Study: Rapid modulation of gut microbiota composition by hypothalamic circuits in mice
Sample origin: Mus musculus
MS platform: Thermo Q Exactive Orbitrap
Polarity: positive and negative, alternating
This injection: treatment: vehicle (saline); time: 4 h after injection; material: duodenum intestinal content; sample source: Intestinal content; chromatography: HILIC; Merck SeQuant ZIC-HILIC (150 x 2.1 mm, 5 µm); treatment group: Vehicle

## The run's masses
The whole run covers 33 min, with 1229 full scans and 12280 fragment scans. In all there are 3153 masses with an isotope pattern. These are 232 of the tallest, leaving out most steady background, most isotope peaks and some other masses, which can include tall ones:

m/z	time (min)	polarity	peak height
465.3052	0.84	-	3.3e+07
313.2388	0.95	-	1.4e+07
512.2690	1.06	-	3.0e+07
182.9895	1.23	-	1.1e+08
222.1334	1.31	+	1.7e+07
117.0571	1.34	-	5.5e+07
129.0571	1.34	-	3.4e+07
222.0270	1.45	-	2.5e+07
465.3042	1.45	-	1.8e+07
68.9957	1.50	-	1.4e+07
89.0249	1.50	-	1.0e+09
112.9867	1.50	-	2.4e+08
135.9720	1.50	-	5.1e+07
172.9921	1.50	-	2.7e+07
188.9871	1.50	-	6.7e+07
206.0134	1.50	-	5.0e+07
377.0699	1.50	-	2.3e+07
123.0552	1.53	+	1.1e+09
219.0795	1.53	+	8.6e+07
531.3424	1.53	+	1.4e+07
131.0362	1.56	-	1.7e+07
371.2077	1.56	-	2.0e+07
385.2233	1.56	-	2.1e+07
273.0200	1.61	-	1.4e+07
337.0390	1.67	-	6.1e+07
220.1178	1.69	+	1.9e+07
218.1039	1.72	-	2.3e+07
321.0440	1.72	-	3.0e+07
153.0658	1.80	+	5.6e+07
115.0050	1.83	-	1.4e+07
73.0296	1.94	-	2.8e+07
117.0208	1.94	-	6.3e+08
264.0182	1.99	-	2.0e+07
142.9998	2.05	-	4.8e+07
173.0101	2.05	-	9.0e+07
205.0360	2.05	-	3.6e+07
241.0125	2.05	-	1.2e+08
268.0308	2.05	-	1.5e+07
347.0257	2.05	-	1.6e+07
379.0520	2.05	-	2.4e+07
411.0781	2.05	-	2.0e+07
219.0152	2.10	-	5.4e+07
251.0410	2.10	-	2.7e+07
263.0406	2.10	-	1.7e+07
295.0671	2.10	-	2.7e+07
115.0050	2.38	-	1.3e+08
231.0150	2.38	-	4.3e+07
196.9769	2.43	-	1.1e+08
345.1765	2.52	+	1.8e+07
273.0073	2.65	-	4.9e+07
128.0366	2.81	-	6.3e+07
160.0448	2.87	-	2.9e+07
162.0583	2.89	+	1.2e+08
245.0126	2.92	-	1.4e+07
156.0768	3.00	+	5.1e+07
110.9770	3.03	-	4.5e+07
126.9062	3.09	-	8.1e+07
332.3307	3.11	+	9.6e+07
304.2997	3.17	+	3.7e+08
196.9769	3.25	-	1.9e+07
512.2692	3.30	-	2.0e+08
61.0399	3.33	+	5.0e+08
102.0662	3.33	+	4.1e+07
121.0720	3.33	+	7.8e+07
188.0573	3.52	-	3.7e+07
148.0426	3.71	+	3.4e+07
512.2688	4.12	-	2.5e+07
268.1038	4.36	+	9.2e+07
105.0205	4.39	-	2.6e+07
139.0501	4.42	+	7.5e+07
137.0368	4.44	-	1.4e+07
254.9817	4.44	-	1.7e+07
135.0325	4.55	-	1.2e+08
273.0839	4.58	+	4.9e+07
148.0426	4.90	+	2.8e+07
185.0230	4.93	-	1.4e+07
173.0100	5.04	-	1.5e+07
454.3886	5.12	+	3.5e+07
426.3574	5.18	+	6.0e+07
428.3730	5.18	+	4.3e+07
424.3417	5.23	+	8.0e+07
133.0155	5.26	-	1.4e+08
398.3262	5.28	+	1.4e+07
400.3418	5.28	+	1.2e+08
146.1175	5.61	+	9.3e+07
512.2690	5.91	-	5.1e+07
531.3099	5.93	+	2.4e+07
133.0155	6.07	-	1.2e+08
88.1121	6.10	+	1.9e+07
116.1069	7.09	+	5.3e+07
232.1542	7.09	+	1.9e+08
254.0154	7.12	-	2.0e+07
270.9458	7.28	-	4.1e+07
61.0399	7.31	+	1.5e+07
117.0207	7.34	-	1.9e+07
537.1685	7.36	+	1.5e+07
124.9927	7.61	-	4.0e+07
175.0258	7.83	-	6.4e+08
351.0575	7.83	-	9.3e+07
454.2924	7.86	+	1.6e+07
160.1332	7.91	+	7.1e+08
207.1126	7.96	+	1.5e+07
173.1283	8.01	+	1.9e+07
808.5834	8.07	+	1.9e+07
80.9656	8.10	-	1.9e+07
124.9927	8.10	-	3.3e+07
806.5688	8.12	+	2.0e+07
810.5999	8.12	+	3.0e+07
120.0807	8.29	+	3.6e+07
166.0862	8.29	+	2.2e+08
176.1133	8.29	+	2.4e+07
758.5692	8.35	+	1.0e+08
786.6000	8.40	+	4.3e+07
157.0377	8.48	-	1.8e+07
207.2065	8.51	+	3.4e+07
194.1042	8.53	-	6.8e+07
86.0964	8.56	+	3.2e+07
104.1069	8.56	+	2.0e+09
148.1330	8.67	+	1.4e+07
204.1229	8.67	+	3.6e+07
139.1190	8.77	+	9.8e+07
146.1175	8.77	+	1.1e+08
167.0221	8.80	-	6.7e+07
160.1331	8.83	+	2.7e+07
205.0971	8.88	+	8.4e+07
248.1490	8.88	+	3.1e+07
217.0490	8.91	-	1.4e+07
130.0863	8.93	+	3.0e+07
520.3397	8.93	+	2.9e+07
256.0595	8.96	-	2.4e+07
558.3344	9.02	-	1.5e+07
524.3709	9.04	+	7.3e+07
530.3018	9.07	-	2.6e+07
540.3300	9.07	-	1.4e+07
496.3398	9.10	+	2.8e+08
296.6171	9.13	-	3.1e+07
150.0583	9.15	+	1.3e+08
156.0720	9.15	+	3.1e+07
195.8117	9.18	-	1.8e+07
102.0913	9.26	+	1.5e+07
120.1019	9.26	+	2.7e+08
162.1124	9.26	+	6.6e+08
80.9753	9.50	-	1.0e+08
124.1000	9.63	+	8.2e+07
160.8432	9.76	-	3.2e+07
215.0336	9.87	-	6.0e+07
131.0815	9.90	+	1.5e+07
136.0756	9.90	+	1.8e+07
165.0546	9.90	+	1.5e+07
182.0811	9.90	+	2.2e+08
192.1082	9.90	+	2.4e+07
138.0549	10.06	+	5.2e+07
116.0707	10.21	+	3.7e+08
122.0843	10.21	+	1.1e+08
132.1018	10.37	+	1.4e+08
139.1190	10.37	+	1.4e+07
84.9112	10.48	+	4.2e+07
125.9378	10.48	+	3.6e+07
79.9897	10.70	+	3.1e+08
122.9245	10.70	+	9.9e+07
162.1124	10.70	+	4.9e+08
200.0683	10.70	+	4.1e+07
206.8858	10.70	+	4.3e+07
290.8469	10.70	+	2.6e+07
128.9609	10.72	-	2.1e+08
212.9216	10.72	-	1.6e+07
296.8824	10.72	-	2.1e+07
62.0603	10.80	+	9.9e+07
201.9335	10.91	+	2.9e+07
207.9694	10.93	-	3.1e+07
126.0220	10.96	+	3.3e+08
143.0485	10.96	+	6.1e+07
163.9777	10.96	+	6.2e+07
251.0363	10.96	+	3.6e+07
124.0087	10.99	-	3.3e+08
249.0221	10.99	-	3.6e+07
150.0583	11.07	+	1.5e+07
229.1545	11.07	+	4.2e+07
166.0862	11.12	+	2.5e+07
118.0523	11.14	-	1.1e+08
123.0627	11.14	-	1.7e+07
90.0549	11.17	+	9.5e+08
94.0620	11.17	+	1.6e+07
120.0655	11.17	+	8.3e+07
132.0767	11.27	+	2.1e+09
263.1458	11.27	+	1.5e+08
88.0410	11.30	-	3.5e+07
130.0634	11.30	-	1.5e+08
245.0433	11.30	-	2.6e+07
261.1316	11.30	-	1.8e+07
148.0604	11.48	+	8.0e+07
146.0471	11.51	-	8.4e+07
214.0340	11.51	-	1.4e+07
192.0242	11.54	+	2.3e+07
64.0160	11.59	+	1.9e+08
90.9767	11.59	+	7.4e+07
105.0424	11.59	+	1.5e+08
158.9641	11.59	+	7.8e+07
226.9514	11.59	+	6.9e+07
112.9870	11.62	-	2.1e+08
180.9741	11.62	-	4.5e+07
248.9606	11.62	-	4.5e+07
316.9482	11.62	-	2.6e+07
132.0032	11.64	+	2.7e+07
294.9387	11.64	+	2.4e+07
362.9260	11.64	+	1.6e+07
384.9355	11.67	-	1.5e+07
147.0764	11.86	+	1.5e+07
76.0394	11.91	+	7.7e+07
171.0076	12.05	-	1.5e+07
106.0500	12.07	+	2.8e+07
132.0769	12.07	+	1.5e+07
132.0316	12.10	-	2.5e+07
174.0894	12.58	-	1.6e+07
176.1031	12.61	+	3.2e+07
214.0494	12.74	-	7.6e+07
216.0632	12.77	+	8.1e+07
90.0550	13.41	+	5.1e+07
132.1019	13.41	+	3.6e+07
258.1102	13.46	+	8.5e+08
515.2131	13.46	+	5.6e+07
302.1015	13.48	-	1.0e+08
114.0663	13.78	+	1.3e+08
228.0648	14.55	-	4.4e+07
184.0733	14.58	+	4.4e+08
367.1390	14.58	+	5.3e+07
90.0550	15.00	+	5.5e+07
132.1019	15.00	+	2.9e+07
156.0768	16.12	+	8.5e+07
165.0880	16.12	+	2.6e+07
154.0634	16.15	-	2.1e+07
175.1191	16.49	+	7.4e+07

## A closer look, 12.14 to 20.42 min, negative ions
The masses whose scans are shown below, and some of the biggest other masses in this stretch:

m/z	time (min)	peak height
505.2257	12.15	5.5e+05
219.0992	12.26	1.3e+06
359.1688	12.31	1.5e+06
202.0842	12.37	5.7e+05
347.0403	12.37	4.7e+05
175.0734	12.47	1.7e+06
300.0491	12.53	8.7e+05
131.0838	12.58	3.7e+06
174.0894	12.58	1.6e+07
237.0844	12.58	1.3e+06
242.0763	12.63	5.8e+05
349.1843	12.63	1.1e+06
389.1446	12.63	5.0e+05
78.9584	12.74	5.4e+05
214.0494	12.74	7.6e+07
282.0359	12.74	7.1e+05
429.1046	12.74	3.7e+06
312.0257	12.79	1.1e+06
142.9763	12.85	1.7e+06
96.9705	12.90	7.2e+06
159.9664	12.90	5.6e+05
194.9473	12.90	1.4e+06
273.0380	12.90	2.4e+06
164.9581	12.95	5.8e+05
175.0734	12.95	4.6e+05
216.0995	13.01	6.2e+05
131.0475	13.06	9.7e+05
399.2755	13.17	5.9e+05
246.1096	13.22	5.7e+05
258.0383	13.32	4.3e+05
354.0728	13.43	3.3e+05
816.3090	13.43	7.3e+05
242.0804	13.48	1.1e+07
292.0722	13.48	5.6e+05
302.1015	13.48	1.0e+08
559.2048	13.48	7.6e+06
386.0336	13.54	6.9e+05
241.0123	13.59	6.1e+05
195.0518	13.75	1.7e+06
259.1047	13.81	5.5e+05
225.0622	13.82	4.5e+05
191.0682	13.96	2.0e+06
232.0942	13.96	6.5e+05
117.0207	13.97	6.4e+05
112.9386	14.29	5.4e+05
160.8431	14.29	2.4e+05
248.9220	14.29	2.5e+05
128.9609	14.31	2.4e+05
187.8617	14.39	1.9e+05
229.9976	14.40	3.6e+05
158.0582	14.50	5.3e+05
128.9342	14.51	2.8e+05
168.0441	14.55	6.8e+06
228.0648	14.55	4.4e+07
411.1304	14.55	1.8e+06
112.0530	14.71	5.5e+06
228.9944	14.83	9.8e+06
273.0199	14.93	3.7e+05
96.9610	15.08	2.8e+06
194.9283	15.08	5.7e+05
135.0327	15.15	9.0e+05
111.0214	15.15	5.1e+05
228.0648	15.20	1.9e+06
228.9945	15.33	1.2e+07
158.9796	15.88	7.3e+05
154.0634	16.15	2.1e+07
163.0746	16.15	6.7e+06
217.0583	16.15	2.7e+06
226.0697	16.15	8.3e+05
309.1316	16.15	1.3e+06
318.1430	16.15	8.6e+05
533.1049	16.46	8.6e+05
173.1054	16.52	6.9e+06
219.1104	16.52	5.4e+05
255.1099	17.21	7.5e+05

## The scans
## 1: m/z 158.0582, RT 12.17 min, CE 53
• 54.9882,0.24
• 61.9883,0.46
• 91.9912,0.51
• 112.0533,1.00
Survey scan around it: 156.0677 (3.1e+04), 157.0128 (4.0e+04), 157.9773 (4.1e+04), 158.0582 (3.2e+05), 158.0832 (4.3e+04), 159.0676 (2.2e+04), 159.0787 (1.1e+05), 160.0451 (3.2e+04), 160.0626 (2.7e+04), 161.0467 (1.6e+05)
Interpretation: Tentative composition C3H13NO4P-.

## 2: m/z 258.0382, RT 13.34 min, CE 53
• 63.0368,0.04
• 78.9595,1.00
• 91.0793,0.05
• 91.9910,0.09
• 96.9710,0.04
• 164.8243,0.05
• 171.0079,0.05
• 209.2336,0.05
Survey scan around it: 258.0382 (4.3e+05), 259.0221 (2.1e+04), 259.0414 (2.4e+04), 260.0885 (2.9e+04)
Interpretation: [M-H]- of C6H14NO8P; best candidate, uncertain: glycero-3-phosphoserine, NC(COP(=O)(O)OCC(O)CO)C(=O)O. Class: Glycerophospholipids.
Peak formulas, by exact mass:
78.9595 O3P-
Ranked candidates for C6H14NO8P [M-H]-:
glycero-3-phosphoserine, NC(COP(=O)(O)OCC(O)CO)C(=O)O (0.60)
NC(COP(=O)(O)OC(CO)CO)C(=O)O (0.05)
none of these (0.35)

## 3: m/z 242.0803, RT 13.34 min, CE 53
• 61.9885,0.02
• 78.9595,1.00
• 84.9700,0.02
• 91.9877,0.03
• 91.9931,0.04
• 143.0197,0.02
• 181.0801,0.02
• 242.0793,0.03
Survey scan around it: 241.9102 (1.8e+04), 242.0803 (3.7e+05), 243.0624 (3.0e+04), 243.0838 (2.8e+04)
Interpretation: The ion is C7H17NO6P-. Another ion of the same compound would help confirm this.
Peak formulas, by exact mass:
242.0793 C7H17NO6P- precursor
78.9595 O3P-

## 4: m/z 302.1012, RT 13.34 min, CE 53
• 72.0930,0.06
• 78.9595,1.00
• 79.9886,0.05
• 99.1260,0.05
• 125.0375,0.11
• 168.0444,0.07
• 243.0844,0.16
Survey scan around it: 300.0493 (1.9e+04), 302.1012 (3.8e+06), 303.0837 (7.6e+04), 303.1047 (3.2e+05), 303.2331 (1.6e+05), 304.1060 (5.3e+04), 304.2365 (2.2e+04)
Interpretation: C9H21NO8P-; most likely C7H18NO6P as [M+CH3COO]-. No structure assigned. Another ion of the same compound would help confirm this.
Peak formulas, by exact mass:
125.0375 C3H10O3P-
78.9595 O3P-

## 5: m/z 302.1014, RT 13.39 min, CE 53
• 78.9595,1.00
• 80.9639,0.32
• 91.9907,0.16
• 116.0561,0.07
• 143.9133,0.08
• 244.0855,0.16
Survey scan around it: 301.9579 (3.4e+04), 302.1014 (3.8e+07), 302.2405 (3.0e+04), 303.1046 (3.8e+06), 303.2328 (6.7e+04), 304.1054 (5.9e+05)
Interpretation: C9H21NO8P-; most likely C7H18NO6P as [M+CH3COO]-. No structure assigned. Another ion of the same compound would help confirm this.
Peak formulas, by exact mass:
78.9595 O3P-

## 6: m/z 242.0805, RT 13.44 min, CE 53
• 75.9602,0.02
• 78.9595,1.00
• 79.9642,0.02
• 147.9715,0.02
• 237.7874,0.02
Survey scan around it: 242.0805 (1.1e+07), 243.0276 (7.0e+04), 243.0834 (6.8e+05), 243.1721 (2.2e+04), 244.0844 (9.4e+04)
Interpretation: Comes out with scan 4, and the two masses fit one molecule, C7H18NO6P, as [M+CH3COO]- there and [M-H]- here. That would make the ion C7H17NO6P-.
Peak formulas, by exact mass:
78.9595 O3P-

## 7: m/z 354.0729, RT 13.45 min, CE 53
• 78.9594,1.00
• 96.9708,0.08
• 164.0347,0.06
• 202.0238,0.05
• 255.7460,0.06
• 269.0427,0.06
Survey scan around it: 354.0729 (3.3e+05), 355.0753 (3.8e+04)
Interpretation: Likely inorganic or metal-containing ion.

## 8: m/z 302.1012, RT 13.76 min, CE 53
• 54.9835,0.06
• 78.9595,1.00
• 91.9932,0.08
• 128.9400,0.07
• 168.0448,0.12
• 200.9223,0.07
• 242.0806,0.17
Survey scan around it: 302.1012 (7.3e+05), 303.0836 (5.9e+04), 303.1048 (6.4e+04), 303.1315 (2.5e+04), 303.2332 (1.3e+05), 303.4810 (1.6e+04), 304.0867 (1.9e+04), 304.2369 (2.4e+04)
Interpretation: The ion is C9H21NO8P-. This scan alone may not settle the call.
Peak formulas, by exact mass:
242.0806 C7H17NO6P- (loss of C2H4O2)
78.9595 O3P-

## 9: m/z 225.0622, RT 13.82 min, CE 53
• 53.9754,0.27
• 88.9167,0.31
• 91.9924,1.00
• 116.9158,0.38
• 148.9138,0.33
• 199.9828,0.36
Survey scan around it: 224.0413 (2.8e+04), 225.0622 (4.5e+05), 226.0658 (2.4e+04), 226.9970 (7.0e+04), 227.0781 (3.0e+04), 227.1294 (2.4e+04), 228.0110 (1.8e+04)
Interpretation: Tentative composition C7H13O8-. This scan alone may not settle the call. Much of the strong signal is not assigned to this ion.

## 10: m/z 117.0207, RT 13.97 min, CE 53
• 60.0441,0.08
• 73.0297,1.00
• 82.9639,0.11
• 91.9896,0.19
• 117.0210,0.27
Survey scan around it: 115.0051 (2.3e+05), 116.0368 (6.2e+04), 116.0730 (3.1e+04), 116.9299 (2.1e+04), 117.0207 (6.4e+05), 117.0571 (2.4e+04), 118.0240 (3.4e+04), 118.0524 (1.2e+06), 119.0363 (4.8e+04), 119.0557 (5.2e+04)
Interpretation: Tentative composition C5HN4-. Another ion of the same compound would help confirm this.

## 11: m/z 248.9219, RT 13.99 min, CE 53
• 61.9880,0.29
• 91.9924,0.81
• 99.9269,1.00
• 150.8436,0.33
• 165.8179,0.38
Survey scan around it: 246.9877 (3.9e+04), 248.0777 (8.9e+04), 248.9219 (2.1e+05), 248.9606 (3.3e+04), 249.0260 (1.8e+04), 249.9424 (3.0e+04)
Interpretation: Likely inorganic or metal-containing ion.

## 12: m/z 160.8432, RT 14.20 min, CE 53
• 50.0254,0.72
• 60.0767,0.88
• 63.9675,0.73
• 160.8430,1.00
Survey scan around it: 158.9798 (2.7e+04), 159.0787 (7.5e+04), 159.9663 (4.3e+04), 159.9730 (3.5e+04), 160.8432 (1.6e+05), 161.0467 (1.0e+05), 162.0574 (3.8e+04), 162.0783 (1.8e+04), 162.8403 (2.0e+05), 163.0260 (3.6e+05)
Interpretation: Likely inorganic or metal-containing ion. This scan alone may not settle the call.

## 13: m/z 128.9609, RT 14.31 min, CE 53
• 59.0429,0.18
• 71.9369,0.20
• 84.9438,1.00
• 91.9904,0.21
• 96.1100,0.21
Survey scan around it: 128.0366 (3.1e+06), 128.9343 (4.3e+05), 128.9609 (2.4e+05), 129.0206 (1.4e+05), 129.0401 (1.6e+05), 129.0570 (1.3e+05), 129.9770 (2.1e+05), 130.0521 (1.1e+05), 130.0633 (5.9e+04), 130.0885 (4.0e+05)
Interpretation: Likely inorganic or metal-containing ion. This scan alone may not settle the call. The spectrum may be mixed.

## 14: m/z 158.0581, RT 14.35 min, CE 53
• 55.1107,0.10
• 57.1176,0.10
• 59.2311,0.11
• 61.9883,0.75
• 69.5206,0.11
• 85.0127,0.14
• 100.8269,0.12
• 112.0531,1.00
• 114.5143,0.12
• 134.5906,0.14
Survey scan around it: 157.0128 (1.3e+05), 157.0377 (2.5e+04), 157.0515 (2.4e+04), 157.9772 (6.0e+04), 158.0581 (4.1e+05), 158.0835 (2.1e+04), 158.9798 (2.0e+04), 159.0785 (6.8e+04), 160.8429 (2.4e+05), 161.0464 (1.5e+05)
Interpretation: Tentative composition C3H13NO4P-.

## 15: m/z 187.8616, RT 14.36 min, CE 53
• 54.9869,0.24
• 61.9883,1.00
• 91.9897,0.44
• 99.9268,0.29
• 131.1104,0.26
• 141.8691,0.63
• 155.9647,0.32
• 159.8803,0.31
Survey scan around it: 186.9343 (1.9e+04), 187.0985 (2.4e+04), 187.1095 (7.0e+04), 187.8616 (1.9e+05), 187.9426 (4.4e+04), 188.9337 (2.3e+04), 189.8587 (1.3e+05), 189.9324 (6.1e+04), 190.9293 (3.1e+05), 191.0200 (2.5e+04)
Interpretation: Likely inorganic or metal-containing ion. This scan alone may not settle the call.

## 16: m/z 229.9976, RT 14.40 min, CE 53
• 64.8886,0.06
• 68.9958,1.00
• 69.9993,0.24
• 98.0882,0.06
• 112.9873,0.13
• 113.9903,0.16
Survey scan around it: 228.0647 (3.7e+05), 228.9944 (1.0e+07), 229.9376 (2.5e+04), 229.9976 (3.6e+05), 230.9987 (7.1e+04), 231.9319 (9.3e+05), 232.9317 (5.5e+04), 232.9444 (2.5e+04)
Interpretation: Tentative composition C4H3F6O4-. The selected precursor is its M+1 isotope peak.

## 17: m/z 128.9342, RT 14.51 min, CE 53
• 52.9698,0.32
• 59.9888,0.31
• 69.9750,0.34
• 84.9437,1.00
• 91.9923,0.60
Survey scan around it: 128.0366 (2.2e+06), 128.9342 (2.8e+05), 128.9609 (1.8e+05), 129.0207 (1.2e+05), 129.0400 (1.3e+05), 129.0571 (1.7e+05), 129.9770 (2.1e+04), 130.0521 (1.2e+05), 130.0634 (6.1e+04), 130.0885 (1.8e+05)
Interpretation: Likely inorganic or metal-containing ion. The spectrum may be mixed.

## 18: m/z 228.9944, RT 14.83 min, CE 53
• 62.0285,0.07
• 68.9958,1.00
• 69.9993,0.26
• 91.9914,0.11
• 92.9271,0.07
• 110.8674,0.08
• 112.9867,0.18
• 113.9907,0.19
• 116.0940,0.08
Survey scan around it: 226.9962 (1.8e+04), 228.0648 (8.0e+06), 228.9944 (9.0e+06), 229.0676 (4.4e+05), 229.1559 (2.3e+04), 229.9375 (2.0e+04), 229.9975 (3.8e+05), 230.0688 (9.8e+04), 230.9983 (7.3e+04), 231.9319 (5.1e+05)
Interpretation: The ion is C4H3F6O4-. This scan alone may not settle the call.
Peak formulas, by exact mass:
112.9867 C2F3O2-
68.9958 CF3-

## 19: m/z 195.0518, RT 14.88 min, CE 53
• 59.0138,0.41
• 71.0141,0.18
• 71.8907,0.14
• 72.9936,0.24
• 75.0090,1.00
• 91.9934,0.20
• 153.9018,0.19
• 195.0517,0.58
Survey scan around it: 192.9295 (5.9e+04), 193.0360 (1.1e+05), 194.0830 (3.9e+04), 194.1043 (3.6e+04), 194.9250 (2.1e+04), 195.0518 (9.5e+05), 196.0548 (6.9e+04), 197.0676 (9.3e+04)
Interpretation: The ion is C6H11O7-.
Peak formulas, by exact mass:
195.0517 C6H11O7- precursor
75.0090 C2H3O3-
72.9936 C2HO3-
71.0141 C3H3O2-
59.0138 C2H3O2-

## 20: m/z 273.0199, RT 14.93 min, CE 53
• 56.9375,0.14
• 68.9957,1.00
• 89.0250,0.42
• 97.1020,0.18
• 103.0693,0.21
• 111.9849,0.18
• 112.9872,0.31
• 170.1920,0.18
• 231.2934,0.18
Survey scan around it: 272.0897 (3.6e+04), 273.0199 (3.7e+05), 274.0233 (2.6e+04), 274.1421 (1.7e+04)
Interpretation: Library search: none. No formula scored well. Low-mass fragments fit 89.0250 C3H5O3-. Commonly read as 89.0250 (lactate), though other structures fit.

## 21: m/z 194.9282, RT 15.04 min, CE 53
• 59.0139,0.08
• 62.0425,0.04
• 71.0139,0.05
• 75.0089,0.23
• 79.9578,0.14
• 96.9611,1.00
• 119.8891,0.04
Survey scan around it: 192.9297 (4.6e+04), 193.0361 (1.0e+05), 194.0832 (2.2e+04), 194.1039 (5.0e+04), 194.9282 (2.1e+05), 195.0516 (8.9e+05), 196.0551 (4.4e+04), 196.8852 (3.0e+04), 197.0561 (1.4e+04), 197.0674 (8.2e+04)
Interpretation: The ion at 96.9611 would be the monomer if this is a proton-bound dimer. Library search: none. No formula scored well. The spectrum may be mixed.

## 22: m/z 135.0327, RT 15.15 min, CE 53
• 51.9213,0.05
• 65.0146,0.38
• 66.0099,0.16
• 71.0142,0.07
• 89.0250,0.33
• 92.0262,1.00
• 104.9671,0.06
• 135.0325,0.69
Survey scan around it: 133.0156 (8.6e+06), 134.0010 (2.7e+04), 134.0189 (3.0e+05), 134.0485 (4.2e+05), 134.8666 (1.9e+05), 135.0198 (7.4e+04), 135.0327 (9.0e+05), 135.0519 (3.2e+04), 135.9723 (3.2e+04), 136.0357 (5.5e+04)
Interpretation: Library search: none. No formula scored well. Mass differences fit HNCO to 92.0262.

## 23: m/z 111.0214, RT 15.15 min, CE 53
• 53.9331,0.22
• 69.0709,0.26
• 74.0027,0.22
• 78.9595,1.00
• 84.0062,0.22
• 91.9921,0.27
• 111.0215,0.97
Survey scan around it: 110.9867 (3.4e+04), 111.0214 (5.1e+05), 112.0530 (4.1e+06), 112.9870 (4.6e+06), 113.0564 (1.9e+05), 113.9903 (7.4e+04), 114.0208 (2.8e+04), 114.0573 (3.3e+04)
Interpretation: Likely inorganic or metal-containing ion. This scan alone may not settle the call.

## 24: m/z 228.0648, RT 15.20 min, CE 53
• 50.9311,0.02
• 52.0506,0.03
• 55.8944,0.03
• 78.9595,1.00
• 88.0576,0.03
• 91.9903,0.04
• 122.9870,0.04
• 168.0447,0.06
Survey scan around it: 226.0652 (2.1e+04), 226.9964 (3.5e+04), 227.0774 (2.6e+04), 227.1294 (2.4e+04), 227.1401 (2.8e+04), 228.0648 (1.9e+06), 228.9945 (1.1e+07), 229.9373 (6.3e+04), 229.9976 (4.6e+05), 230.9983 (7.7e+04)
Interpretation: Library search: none. Candidate ion formulas, none certain: C6H15NO6P-, score 0.27.

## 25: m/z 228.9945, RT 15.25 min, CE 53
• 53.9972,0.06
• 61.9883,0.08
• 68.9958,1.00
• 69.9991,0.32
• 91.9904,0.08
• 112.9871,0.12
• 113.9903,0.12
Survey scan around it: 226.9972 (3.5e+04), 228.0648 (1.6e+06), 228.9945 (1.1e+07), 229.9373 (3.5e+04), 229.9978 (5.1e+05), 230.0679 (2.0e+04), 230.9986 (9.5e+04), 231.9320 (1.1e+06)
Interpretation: The ion is C4H3F6O4-. This scan alone may not settle the call.
Peak formulas, by exact mass:
68.9958 CF3-

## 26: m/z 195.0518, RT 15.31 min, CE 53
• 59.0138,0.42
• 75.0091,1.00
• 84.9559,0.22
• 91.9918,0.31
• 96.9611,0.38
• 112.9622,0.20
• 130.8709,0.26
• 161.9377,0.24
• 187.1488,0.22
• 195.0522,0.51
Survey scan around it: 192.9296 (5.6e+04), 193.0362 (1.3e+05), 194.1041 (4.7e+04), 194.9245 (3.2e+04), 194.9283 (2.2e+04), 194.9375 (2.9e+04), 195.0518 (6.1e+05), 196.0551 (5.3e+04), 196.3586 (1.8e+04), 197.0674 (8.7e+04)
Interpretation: Tentative composition C6H11O7-. This scan alone may not settle the call.

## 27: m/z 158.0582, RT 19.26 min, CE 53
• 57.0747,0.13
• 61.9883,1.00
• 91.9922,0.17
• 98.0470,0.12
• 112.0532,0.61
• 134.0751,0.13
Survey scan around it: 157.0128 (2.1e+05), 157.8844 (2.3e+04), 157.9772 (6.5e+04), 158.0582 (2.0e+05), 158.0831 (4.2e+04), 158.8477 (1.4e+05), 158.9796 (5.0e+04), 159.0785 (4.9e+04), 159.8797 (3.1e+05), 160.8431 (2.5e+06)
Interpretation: Tentative composition C3H13NO4P-.

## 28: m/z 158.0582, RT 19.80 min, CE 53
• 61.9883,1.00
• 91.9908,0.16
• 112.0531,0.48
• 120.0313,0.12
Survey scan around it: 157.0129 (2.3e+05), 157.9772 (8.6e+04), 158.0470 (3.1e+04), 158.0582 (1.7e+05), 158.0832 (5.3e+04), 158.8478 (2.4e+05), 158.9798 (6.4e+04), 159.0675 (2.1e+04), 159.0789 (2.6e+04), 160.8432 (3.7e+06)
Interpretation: Tentative composition C3H13NO4P-. The spectrum may be mixed.

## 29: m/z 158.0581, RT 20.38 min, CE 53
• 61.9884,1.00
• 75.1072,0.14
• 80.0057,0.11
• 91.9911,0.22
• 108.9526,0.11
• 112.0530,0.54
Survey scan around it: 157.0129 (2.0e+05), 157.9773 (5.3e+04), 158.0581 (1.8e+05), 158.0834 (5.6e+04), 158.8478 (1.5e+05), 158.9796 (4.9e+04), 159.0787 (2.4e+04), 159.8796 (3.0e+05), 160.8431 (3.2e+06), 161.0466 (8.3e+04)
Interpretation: Tentative composition C3H13NO4P-.

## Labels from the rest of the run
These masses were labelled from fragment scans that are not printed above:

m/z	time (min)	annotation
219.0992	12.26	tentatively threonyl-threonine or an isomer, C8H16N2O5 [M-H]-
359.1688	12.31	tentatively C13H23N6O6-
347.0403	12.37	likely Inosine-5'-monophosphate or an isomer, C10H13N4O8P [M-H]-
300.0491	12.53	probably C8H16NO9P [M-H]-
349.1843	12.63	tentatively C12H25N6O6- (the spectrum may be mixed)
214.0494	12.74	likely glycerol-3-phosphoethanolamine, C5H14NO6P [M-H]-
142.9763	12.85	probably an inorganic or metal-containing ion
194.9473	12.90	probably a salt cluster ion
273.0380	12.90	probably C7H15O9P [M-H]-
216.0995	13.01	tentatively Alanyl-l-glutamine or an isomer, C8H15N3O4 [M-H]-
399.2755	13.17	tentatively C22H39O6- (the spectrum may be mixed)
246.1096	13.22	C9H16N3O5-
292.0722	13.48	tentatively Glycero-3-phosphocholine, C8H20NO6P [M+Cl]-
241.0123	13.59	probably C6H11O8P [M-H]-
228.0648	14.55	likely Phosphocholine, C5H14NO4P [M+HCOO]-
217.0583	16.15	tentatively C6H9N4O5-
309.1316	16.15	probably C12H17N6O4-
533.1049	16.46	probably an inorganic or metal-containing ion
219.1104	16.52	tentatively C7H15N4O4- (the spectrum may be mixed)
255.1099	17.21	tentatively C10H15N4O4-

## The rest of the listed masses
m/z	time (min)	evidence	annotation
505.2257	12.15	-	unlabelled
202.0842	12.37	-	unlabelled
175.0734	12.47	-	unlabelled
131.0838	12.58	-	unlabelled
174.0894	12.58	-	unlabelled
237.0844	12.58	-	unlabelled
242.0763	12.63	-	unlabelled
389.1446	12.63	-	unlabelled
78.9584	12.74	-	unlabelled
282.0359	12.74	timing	probably [M-H+HCOONa]- of the molecule that gives 214.0494 (likely glycerol-3-phosphoethanolamine)
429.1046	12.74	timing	probably [2M-H]- of the molecule that gives 214.0494 (likely glycerol-3-phosphoethanolamine)
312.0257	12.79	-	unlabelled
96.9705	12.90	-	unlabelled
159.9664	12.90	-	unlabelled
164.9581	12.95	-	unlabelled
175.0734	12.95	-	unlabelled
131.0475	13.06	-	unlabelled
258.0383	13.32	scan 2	tentatively glycero-3-phosphoserine, C6H14NO8P [M-H]-
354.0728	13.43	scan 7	probably an inorganic or metal-containing ion
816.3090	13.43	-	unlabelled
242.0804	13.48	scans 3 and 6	probably C7H18NO6P [M-H]-
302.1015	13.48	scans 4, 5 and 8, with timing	probably [M+HCOO]- of the molecule that gives 292.0722 (tentatively Glycero-3-phosphocholine)
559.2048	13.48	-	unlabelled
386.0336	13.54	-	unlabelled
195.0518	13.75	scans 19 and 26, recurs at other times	C6H11O7- (perhaps background, or a peak's tail)
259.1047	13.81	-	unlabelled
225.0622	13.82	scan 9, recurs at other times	tentatively C7H13O8- (the spectrum may be mixed) (perhaps background, or a peak's tail)
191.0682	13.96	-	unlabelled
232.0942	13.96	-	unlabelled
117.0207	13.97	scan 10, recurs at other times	tentatively C5HN4- (perhaps background, or a peak's tail)
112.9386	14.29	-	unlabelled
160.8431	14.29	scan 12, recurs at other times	probably an inorganic or metal-containing ion (perhaps background, or a peak's tail)
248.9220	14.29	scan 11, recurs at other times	probably an inorganic or metal-containing ion (perhaps background, or a peak's tail)
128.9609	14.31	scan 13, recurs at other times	probably an inorganic or metal-containing ion (perhaps background, or a peak's tail)
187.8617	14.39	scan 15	probably an inorganic or metal-containing ion
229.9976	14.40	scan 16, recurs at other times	perhaps an isotope peak of C4H3F6O4- (perhaps background, or a peak's tail)
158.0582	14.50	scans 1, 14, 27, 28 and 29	tentatively C3H13NO4P-
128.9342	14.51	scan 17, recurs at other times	probably an inorganic or metal-containing ion (perhaps background, or a peak's tail)
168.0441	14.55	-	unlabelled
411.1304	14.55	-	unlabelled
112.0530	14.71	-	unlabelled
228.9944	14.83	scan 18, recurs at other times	probably C4H3F6O4- (perhaps background, or a peak's tail)
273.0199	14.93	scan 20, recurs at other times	unlabelled (perhaps background, or a peak's tail)
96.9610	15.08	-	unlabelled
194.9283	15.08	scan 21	unlabelled
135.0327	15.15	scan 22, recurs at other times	unlabelled (perhaps background, or a peak's tail)
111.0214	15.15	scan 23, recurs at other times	probably an inorganic or metal-containing ion (perhaps background, or a peak's tail)
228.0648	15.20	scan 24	unlabelled
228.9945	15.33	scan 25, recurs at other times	probably C4H3F6O4- (perhaps background, or a peak's tail)
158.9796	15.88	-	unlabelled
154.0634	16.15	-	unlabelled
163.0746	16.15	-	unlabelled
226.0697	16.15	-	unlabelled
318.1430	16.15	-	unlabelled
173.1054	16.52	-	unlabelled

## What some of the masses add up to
- At 12.74 min, 3 masses probably come from one molecule, likely glycerol-3-phosphoethanolamine (C5H14NO6P): 214.0494 [M-H]-, 282.0359 [M-H+HCOONa]- and 429.1046 [2M-H]-.
- At 13.48 min, 2 masses probably come from one molecule, tentatively Glycero-3-phosphocholine (C8H20NO6P): 292.0722 [M+Cl]- and 302.1015 [M+HCOO]-.